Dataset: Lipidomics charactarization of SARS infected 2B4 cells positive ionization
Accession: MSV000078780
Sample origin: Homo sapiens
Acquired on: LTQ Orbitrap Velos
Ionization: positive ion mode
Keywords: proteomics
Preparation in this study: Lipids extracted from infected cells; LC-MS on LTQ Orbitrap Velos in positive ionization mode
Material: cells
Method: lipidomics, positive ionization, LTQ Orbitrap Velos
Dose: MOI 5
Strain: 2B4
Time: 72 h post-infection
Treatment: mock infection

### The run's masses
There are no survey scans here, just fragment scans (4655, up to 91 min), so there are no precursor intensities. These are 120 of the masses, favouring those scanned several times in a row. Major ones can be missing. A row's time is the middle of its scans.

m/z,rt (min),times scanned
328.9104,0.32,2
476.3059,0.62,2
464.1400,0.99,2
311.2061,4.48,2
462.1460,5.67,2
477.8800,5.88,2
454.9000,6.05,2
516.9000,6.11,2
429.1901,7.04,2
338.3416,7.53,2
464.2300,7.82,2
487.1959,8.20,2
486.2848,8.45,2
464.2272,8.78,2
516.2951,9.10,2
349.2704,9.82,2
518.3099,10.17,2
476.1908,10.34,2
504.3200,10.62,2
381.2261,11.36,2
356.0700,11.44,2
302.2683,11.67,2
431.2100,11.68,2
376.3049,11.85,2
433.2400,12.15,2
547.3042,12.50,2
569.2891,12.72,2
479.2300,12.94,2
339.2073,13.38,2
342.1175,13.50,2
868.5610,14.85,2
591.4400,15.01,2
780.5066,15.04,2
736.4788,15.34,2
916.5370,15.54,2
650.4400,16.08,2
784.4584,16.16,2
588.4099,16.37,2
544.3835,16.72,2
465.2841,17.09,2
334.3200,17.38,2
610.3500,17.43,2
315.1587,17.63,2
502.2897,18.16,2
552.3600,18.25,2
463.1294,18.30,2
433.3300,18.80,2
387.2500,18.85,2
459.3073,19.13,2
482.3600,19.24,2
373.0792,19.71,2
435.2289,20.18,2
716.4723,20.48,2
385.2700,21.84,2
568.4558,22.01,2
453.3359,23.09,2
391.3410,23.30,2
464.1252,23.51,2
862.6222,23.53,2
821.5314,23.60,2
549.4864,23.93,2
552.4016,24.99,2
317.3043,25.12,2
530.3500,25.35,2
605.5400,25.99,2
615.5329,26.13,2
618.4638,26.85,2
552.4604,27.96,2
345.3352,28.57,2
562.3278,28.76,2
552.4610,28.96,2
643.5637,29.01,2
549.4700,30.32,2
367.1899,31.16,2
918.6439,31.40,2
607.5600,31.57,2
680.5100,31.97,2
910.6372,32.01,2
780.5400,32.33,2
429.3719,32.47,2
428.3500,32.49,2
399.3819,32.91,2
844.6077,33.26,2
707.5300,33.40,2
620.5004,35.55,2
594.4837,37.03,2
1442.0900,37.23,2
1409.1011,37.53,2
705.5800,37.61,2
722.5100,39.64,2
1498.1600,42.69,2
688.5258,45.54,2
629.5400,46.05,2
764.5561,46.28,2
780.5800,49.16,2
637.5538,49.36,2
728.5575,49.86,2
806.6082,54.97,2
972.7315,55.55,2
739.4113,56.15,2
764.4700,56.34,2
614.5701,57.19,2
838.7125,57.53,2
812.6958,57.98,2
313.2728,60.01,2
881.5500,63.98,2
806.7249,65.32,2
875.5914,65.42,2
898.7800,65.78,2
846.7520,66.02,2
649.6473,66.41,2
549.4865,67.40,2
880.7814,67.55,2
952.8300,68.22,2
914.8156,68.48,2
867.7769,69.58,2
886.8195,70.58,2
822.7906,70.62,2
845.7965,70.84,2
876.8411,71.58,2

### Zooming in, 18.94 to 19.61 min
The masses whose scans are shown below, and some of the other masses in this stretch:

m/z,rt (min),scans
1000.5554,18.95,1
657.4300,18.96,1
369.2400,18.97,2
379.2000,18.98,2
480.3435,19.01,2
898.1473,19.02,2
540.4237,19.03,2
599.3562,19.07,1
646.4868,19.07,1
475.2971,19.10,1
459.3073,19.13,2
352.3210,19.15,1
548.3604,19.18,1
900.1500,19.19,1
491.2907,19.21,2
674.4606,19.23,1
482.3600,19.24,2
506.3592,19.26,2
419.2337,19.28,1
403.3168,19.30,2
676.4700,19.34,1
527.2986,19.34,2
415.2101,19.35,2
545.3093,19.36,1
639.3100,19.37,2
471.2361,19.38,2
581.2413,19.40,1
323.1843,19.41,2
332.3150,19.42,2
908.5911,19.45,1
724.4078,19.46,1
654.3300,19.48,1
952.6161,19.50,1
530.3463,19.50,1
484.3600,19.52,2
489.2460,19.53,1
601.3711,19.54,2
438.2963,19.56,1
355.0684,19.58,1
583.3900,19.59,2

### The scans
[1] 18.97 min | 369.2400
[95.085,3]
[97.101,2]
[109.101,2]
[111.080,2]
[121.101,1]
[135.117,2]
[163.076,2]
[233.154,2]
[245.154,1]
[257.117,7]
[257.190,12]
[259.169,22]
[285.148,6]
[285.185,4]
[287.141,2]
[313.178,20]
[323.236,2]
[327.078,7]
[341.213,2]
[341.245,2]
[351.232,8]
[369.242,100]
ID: Composition C24H33O3+; not identified further. Confidence 0.95.
Peaks:
- 95.085 C7H11+
- 97.101 C7H13+
- 109.101 C8H13+
- 111.080 C7H11O+
- 121.101 C9H13+
- 135.117 C10H15+
- 163.076 C10H11O2+
- 233.154 C15H21O2+
- 245.154 C16H21O2+
- 257.117 C16H17O3+
- 257.190 C18H25O+
- 259.169 C17H23O2+
- 285.148 C18H21O3+
- 285.185 C19H25O2+
- 313.178 C20H25O3+
- 323.236 C23H31O+
- 351.232 C24H31O2+
- 369.242 C24H33O3+ precursor

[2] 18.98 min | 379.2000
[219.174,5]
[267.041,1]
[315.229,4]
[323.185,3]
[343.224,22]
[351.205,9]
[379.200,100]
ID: Ion formula probably C20H33ClNaO3+. Confidence 0.57.
Peaks:
- 219.174 C15H23O+
- 315.229 C19H32NaO2+
- 343.224 C20H32NaO3+
- 351.205 C19H33ClNaO2+
- 379.200 C20H33ClNaO3+ precursor

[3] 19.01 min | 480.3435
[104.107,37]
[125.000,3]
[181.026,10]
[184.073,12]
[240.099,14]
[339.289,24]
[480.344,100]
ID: Likely formula C24H50NO6P ([M+H]+, ion C24H51NO6P+). Confidence 0.92. Likely class: Glycerophospholipids.
Peaks:
- 104.107 C5H14NO+
- 125.000 C2H6O4P+
- 181.026 C5H10O5P+
- 184.073 C5H15NO4P+
- 240.099 C8H19NO5P+
- 339.289 C21H39O3+
- 480.344 C24H51NO6P+ precursor

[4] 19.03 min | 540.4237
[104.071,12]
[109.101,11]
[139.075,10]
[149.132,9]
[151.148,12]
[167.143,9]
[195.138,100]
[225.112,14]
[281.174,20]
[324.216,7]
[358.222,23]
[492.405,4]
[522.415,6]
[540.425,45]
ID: Ion formula probably C31H58NO6+. Confidence 0.67.
Peaks:
- 104.071 C4H10NO2+
- 109.101 C8H13+
- 139.075 C8H11O2+
- 149.132 C11H17+
- 151.148 C11H19+
- 167.143 C11H19O+
- 195.138 C12H19O2+
- 225.112 C12H17O4+
- 281.174 C16H25O4+
- 324.216 C18H30NO4+
- 358.222 C18H32NO6+
- 492.405 C30H54NO4+
- 522.415 C31H56NO5+
- 540.425 C31H58NO6+ precursor

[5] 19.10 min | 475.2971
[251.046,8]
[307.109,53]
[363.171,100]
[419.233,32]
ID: Likely formula C28H43O4P ([M+H]+, ion C28H44O4P+). Confidence 0.99. Likely class: Organic phosphoric acids and derivatives.
Peaks:
- 251.046 C12H12O4P+
- 307.109 C16H20O4P+
- 363.171 C20H28O4P+
- 419.233 C24H36O4P+
Structure candidates for C28H43O4P [M+H]+, most likely first:
- 0.36 bis(2,4-ditert-butylphenyl) hydrogen phosphate, CC(C)(C)c1ccc(OP(=O)(O)Oc2ccc(C(C)(C)C)cc2C(C)(C)C)c(C(C)(C)C)c1
- 0.64 not listed

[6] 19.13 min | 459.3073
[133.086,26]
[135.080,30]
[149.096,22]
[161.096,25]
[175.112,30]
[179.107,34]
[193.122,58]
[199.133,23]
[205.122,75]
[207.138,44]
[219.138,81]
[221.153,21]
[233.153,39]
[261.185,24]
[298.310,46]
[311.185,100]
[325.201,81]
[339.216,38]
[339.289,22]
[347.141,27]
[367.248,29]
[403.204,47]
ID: Small ions: 149.096 C10H13O+, 135.080 C9H11O+. Ranked ion formulas (unconfirmed): C26H44NaO5+, score 0.14; C28H43O5+, score 0.11. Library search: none.

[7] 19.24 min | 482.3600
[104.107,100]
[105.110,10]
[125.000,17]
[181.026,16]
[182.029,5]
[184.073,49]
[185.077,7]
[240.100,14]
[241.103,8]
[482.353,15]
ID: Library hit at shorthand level: LPC O-16:0 | C24H52NO6P | [M+H]+. Branching and the place of the chain on the backbone are not determined. Belongs to ether lysophosphatidylcholine.
Peaks:
- 104.107 C5H14NO+
- 125.000 C2H6O4P+
- 181.026 C5H10O5P+
- 184.073 C5H15NO4P+
- 240.100 C8H19NO5P+

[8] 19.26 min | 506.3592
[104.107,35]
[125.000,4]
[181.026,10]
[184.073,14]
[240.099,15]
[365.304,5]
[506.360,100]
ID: Likely formula C26H52NO6P ([M+H]+, ion C26H53NO6P+). Confidence 0.98. Likely class: Glycerophospholipids.
Peaks:
- 104.107 C5H14NO+
- 125.000 C2H6O4P+
- 181.026 C5H10O5P+
- 184.073 C5H15NO4P+
- 240.099 C8H19NO5P+
- 365.304 C23H41O3+
- 506.360 C26H53NO6P+ precursor

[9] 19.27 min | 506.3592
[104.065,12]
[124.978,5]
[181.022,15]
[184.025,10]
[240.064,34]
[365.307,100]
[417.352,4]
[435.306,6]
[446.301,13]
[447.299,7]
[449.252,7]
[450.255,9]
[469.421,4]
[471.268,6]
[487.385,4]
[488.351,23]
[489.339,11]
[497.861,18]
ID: Ion formula probably C26H53NO6P+. Confidence 0.55.
Peaks:
- 446.301 C23H45NO5P+
- 488.351 C26H51NO5P+

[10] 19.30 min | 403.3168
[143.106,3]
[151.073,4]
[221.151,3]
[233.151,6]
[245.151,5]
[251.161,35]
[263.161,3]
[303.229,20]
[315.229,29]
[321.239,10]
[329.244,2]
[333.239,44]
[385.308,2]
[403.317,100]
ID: Ranked ion formulas (unconfirmed): C21H43N2O5+, score 0.61. If right, neutral C21H42N2O5, [M+H]+. If C21H43N2O5+: fragments: 385.308 C21H41N2O4+, 333.239 C16H33N2O5+, 329.244 C17H33N2O4+, 321.239 C15H33N2O5+, 315.229 C16H31N2O4+, 303.229 C15H31N2O4+, 263.161 C11H23N2O5+, 251.161 C10H23N2O5+, 245.151 C11H21N2O4+, 233.151 C10H21N2O4+, 221.151 C9H21N2O4+, 143.106 C8H15O2+. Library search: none.

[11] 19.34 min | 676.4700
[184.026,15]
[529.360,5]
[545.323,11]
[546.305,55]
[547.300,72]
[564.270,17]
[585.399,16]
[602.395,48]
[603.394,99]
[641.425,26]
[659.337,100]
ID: Ion formula probably C39H64NO8+. The selected precursor is its M+2 isotope peak.

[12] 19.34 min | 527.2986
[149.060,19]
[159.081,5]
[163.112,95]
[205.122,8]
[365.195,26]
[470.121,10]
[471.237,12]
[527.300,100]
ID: Likely formula C31H42O7 ([M+H]+, ion C31H43O7+). Confidence 0.85.
Peaks:
- 149.060 C9H9O2+
- 159.081 C11H11O+
- 163.112 C11H15O+
- 205.122 C13H17O2+
- 365.195 C20H29O6+
- 471.237 C27H35O7+
- 527.300 C31H43O7+ precursor
Structure candidates, most likely first:
- 0.17 CC(C)(C)c1cc(CCC(=O)OCC2(COC(=O)CCc3ccc(O)c(C(C)(C)C)c3)COC2)ccc1O as [M+H]+ (in silico)
- 0.10 CC(C)(C)c1cc(CCC(=O)OCC(CO)(CO)COC(=O)CCc2ccc(O)c(C(C)(C)C)c2)ccc1O as [M+H-H2O]+
- 0.73 not listed

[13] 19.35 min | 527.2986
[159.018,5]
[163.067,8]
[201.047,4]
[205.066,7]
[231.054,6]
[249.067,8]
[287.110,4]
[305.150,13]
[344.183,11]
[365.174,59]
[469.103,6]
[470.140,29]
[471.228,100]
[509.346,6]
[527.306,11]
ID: Ion formula probably C31H43O7+. A better scan would help confirm this. Some main peaks are unassigned, so the spectrum may be mixed.

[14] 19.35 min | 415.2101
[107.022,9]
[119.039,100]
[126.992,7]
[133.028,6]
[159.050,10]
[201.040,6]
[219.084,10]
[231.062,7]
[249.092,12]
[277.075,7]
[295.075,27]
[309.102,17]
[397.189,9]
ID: Composition C24H31O6+; not identified further. A better scan would help confirm this. Some main peaks are unassigned, so the spectrum may be mixed.

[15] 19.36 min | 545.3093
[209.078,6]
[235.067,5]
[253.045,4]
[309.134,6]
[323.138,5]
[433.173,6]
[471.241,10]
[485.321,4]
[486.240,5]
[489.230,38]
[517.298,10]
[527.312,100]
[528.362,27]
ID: Ion formula probably C31H45O8+. Another ion of the same compound would help confirm this. Some main peaks are unassigned, so the spectrum may be mixed.

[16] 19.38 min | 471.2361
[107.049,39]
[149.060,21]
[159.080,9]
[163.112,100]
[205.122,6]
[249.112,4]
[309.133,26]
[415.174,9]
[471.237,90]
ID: Likely formula C27H34O7 ([M+H]+, ion C27H35O7+). Confidence 0.76.
Peaks:
- 107.049 C7H7O+
- 149.060 C9H9O2+
- 159.080 C11H11O+
- 163.112 C11H15O+
- 205.122 C13H17O2+
- 249.112 C14H17O4+
- 309.133 C16H21O6+
- 415.174 C23H27O7+
- 471.237 C27H35O7+ precursor
Structure candidates for C27H34O7 [M+H]+, most likely first:
- 0.17 CC(C)(C)c1cc(CCC(=O)OCC2(COC(=O)CCc3ccc(O)cc3)COC2)ccc1O (in silico)
- 0.83 not listed

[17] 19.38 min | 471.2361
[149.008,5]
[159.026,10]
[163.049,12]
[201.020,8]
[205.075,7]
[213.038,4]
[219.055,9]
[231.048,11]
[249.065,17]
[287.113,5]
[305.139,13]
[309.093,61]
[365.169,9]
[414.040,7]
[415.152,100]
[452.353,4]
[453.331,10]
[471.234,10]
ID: Composition C27H35O7+; not identified further. A better scan would help confirm this. Some main peaks are unassigned, so the spectrum may be mixed.

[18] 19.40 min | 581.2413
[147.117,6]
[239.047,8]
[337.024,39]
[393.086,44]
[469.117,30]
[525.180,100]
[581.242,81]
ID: Losses from the precursor: C4H8 to 525.180. Small ions: 147.117 C11H15+. Ranked ion formulas (unconfirmed): C23H42NaO15+, score 0.10. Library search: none.

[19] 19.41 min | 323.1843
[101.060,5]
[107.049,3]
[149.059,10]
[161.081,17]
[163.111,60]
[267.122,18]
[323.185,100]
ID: Ion formula probably C18H27O5+. Confidence 0.60.
Peaks:
- 101.060 C5H9O2+
- 107.049 C7H7O+
- 149.059 C9H9O2+
- 161.081 C7H13O4+
- 163.111 C11H15O+
- 267.122 C14H19O5+
- 323.185 C18H27O5+ precursor
Structure candidates for C18H26O5 [M+H]+, most likely first:
- 0.14 CC(C)(C)c1cc(CCC(=O)OCC2(CO)COC2)ccc1O (in silico)
- 0.86 not listed

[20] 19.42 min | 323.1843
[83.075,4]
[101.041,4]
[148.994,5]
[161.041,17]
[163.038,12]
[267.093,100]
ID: Ion formula probably C18H27O5+. A better scan would help confirm this. Some main peaks are unassigned, so the spectrum may be mixed.

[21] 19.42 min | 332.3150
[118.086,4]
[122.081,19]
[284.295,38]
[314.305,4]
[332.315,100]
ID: Likely formula C19H41NO3 ([M+H]+, ion C19H42NO3+). Confidence 0.78.
Peaks:
- 118.086 C5H12NO2+
- 122.081 C4H12NO3+
- 284.295 C18H38NO+
- 314.305 C19H40NO2+
- 332.315 C19H42NO3+ precursor
Structure candidates for C19H41NO3 [M+H]+, most likely first:
- 0.20 CCCCCCCCCCCCCCC[N+]([O-])(CCO)CCO (in silico)
- 0.80 not listed

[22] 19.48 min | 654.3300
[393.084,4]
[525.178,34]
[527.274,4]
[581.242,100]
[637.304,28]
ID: Ion formula probably C33H54NO8P2+. Confidence 0.58.
Peaks:
- 525.178 C25H35O8P2+
- 581.242 C29H43O8P2+
- 637.304 C33H51O8P2+
Structure candidates for C33H50O8P2 [M+NH4]+, most likely first:
- 0.33 CC(C)(C)c1ccc(OP2(=O)OCC3(CO2)COP(=O)(Oc2ccc(C(C)(C)C)cc2C(C)(C)C)OC3)c(C(C)(C)C)c1
- 0.67 not listed

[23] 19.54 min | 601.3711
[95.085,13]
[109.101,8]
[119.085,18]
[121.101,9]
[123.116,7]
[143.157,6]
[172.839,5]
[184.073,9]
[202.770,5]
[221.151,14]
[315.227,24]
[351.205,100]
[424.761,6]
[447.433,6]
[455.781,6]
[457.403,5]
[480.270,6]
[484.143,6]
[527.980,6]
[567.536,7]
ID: Small ions: 123.116 C9H15+, 121.101 C9H13+, 119.085 C9H11+, 109.101 C8H13+, 95.085 C7H11+. No formula scored well. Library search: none.

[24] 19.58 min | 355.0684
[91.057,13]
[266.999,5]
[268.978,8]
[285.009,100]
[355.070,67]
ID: Likely siloxane background ion. Confidence 0.95.

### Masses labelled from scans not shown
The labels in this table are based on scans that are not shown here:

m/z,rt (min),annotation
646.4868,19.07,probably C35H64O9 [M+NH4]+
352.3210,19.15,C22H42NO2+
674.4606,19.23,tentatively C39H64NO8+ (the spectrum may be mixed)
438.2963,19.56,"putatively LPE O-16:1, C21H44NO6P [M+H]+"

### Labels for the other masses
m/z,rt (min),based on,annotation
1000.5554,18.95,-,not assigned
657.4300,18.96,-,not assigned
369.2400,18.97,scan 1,C24H33O3+
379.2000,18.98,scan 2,tentatively C20H33ClNaO3+
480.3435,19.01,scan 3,probably C24H50NO6P [M+H]+
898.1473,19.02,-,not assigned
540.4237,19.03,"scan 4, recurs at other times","tentatively C31H58NO6+ (perhaps background, or a peak's tail)"
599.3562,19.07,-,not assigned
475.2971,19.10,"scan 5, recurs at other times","probably C28H43O4P [M+H]+ (perhaps background, or a peak's tail)"
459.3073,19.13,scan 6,not assigned
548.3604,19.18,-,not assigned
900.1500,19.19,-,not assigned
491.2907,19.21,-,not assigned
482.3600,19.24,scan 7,"putatively LPC O-16:0, C24H52NO6P [M+H]+"
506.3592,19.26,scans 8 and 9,probably C26H52NO6P [M+H]+
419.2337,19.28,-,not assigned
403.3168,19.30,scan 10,not assigned
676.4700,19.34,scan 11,perhaps an isotope peak of C39H64NO8+
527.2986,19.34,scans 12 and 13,probably C31H42O7 [M+H]+
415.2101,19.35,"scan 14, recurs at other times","probably C24H31O6+ (the spectrum may be mixed) (perhaps background, or a peak's tail)"
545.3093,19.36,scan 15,tentatively C31H45O8+ (the spectrum may be mixed)
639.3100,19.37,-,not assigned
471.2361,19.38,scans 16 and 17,probably C27H34O7 [M+H]+
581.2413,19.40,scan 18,not assigned
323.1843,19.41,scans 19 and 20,tentatively C18H27O5+
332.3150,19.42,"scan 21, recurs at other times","probably C19H41NO3 [M+H]+ (perhaps background, or a peak's tail)"
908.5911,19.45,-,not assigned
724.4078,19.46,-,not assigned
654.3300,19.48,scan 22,tentatively C33H54NO8P2+
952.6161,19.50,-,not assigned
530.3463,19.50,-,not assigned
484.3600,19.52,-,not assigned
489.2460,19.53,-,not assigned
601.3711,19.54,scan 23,not assigned
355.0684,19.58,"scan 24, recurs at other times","probably a siloxane background ion (perhaps background, or a peak's tail)"
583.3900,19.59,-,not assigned